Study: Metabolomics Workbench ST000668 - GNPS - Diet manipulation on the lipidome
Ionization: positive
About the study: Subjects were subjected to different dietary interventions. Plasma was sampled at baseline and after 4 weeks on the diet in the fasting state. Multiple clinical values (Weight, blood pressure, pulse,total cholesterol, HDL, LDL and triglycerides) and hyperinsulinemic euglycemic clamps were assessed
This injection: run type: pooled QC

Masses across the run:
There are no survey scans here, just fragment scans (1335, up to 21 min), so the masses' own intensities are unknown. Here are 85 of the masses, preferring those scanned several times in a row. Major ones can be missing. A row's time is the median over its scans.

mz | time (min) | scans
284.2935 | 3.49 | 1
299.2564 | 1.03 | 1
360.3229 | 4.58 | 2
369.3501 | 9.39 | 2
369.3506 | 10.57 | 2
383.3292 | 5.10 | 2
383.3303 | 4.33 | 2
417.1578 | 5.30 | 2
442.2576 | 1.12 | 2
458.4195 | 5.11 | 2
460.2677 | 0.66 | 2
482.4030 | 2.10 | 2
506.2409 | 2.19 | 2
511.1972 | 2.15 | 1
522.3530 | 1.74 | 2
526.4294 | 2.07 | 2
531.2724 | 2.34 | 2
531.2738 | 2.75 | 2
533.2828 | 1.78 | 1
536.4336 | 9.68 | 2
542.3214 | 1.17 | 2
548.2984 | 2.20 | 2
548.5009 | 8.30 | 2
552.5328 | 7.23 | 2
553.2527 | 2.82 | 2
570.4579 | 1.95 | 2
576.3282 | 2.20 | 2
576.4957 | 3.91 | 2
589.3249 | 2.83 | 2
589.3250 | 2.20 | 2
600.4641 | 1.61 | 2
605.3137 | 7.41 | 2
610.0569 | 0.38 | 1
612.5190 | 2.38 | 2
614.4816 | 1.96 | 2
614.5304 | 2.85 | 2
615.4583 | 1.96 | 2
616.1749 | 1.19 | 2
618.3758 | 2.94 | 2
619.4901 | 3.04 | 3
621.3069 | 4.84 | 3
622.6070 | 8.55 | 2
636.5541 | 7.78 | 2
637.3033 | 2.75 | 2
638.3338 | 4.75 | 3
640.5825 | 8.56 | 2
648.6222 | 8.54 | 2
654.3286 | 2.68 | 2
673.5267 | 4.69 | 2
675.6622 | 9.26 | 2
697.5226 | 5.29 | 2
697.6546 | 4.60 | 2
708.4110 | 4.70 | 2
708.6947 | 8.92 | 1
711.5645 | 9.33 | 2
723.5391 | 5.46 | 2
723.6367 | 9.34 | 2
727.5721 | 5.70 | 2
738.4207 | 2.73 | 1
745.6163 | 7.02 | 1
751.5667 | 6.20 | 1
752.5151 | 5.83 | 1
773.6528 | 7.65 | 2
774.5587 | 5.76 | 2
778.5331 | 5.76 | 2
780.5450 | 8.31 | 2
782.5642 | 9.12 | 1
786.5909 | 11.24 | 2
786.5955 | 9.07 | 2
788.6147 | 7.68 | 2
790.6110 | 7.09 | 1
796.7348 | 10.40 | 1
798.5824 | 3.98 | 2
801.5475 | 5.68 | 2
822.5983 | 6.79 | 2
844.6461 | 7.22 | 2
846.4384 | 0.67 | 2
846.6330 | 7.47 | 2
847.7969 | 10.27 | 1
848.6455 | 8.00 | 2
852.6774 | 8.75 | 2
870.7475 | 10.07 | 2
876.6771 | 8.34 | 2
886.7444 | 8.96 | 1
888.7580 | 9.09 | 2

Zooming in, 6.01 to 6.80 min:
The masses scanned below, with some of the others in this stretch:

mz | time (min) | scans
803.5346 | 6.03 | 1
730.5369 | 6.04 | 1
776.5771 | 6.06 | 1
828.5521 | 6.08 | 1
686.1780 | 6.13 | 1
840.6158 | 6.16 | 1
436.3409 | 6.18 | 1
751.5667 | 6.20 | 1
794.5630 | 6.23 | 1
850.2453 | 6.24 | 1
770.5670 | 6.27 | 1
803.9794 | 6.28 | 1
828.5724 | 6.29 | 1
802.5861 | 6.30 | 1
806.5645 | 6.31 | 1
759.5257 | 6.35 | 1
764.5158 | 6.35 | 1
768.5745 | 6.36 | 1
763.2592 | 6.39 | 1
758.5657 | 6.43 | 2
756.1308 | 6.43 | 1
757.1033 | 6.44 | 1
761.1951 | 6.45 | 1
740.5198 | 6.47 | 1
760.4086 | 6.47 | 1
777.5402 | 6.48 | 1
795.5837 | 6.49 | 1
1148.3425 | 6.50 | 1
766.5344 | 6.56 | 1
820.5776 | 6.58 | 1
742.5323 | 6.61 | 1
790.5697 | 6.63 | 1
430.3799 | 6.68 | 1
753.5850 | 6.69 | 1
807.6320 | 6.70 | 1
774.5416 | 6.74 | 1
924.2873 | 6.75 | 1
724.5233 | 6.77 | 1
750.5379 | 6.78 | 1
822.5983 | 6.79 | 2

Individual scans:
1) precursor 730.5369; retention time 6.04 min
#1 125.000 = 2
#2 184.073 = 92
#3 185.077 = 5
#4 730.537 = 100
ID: Ion C40H77NO8P+, likely [M+H]+ of C40H76NO8P; structure open. (p = 0.94).
Assigned peaks:
- 184.073: C5H15NO4P+
- 730.537: C40H77NO8P+ (precursor)

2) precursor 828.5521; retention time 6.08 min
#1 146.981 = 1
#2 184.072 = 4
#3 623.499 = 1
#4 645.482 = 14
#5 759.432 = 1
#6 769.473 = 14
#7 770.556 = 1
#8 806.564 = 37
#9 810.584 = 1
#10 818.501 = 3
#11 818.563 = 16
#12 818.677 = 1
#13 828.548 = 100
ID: Best ion formula, uncertain: C46H80NNaO8P+. A better scan would help confirm this.

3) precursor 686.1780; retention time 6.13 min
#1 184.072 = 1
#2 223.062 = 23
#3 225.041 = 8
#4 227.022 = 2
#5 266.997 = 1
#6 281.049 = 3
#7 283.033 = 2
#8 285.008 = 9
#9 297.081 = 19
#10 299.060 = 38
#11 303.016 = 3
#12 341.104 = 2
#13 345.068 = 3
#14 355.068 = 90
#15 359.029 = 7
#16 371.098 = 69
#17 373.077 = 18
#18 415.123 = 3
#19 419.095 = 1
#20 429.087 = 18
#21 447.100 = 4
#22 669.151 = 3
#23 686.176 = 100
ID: Reads as siloxane background ion. (p = 0.95)

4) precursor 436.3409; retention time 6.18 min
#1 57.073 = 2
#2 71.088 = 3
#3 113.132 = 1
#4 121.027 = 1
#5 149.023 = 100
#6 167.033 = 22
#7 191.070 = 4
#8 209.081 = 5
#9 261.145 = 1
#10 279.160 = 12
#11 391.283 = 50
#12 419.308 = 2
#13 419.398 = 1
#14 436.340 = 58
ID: Ion C26H46NO4+, likely [M+NH4]+ of C26H42O4; structure open. (p = 0.94).
Assigned peaks:
- 149.023: C8H5O3+
- 167.033: C8H7O4+
- 191.070: C11H11O3+
- 209.081: C11H13O4+
- 279.160: C16H23O4+
- 391.283: C24H39O4+ loss of C2H7N
- 436.340: C26H46NO4+ (precursor)

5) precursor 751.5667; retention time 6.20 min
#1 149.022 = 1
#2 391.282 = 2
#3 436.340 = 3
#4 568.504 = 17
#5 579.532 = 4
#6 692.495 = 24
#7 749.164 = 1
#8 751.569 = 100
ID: Probably SM 36:2;O2, C41H81N2O6P, as [M+Na]+. (p = 0.78).
Assigned peaks:
- 568.504: C36H67NNaO2+
- 692.495: C38H72NNaO6P+ loss of C3H9N
- 751.569: C41H81N2NaO6P+ (precursor)

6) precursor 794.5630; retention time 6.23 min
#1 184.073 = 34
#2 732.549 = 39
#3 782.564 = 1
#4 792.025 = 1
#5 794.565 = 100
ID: Best ion formula, uncertain: C45H81NO8P+.

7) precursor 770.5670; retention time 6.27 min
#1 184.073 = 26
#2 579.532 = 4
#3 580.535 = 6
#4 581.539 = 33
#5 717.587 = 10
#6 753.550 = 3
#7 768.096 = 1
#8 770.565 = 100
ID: Level 4: C43H81NO8P+.
Assigned peaks:
- 184.073: C5H15NO4P+
- 579.532: C37H71O4+
- 770.565: C43H81NO8P+ (precursor)

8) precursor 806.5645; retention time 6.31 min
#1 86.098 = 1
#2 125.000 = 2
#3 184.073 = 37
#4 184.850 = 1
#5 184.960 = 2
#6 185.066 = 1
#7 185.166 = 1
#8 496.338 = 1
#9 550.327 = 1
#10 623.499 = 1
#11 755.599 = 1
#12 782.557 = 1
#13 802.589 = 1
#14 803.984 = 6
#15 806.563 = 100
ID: PC 38:6, C46H80NO8P, [M+H]+; phosphatidylcholine by its class-specific fragments. Only the total of carbons and double bonds is known.
Assigned peaks:
- 125.000: C2H6O4P+
- 184.073: C5H15NO4P+
- 806.563: C46H81NO8P+ (precursor)

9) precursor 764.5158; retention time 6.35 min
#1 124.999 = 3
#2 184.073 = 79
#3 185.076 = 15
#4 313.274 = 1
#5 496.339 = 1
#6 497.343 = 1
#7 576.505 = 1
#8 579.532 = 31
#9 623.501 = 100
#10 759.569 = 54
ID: Composition C43H75NO8P+; not identified further.

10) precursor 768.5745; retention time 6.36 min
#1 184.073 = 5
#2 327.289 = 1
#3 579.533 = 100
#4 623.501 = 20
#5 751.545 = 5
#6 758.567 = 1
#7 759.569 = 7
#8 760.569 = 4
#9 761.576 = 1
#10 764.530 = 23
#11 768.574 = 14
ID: PG 34:0, C40H79O10P, [M+NH4]+; phosphatidylglycerol (or its isomer BMP) by its class-specific fragments. Sum composition; the individual chains are not resolved.
Assigned peaks:
- 579.533: C37H71O4+
- 623.501: C34H72O7P+
- 751.545: C40H80O10P+ loss of NH3
- 768.574: C40H83NO10P+ (precursor)

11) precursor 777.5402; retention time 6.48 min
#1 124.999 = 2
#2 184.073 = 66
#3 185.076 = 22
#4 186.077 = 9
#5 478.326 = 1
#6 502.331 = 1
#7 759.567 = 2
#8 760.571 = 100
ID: Best ion formula, uncertain: C40H78N2O10P+. Much of the strong signal is not assigned to this ion.

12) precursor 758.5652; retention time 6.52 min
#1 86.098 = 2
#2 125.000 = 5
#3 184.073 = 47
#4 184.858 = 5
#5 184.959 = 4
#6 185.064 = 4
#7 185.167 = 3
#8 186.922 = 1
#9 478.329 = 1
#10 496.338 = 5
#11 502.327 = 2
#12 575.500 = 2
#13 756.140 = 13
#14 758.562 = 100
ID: [M+H]+ of PC 34:2, C42H80NO8P (rule-based lipid annotation). Only the total of carbons and double bonds is known.
Assigned peaks:
- 125.000: C2H6O4P+
- 184.073: C5H15NO4P+
- 496.338: C24H51NO7P+
- 758.562: C42H81NO8P+ (precursor)

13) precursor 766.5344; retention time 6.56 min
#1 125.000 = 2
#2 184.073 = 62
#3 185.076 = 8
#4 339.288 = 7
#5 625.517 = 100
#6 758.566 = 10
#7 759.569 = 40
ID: Composition C43H77NO8P+; not identified further. (p = 1.00).
Assigned peaks:
- 184.073: C5H15NO4P+
- 339.288: C21H39O3+
- 625.517: C41H69O4+

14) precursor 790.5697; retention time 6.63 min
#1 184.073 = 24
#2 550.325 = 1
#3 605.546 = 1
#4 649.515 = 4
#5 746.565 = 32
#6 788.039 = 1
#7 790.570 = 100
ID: [M+H]+ of PC O-38:7, C46H80NO7P (rule-based lipid annotation).
Assigned peaks:
- 184.073: C5H15NO4P+
- 790.570: C46H81NO7P+ (precursor)

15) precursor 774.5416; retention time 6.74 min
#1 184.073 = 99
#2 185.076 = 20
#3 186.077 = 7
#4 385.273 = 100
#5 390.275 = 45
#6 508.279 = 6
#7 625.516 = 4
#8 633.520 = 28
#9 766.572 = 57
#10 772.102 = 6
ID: Composition C45H77NO7P+; not identified further. (p = 0.99). Class: Glycerophospholipids.
Assigned peaks:
- 184.073: C5H15NO4P+
- 390.275: C20H41NO4P+
- 508.279: C27H43NO6P+

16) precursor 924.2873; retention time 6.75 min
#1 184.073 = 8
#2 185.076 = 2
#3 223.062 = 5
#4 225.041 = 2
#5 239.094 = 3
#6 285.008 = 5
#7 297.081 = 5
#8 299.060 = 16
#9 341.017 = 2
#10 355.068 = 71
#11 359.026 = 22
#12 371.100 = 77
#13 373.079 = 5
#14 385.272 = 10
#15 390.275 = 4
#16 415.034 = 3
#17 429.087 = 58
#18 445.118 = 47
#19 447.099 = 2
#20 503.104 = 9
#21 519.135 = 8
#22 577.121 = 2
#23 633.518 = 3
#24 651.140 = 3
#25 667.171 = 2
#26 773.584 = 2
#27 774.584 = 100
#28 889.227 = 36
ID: Reads as siloxane background ion. (p = 0.95)

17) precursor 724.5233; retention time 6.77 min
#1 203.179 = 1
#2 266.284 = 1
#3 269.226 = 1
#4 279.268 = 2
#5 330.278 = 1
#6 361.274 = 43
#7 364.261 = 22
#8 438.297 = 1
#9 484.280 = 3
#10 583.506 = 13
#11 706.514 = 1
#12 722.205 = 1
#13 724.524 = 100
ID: Tentatively the lipid PE O-36:5 (C41H74NO7P, [M+H]+). (p = 0.59).
Assigned peaks:
- 361.274: C23H37O3+
- 484.280: C25H43NO6P+
- 583.506: C39H67O3+
- 724.524: C41H75NO7P+ (precursor)

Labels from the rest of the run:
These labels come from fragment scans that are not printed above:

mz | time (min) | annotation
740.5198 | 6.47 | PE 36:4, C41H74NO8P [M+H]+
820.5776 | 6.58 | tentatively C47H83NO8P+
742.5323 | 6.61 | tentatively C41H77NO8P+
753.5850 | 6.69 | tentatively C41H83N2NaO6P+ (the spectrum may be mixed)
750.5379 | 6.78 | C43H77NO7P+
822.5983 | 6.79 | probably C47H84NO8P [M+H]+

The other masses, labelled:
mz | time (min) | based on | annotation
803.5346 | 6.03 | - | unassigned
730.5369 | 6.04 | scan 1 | probably C40H76NO8P [M+H]+
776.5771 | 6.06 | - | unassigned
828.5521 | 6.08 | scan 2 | tentatively C46H80NNaO8P+
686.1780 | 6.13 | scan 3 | probably a siloxane background ion
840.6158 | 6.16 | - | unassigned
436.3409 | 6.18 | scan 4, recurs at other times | probably C26H42O4 [M+NH4]+ (perhaps background, or a peak's tail)
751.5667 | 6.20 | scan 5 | likely SM 36:2;O2, C41H81N2O6P [M+Na]+
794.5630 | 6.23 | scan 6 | tentatively C45H81NO8P+
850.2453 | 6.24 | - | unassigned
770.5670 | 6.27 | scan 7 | C43H81NO8P+
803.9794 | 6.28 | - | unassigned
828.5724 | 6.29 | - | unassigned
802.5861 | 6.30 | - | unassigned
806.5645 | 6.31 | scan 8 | PC 38:6, C46H80NO8P [M+H]+
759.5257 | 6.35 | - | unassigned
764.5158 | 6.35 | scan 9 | probably C43H75NO8P+
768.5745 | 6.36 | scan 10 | PG 34:0 or its isomer BMP, C40H79O10P [M+NH4]+
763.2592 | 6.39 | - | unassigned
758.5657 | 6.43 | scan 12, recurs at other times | PC 34:2, C42H80NO8P [M+H]+ (perhaps background, or a peak's tail)
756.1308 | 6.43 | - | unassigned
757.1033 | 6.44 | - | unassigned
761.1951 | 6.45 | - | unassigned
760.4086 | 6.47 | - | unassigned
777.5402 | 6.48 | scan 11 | tentatively C40H78N2O10P+ (the spectrum may be mixed)
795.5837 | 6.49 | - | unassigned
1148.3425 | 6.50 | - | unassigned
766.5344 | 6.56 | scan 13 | C43H77NO8P+
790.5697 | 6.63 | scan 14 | PC O-38:7, C46H80NO7P [M+H]+
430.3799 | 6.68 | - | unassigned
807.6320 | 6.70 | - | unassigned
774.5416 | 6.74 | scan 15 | C45H77NO7P+
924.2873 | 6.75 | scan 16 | probably a siloxane background ion
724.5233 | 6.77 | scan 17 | tentatively PE O-36:5, C41H74NO7P [M+H]+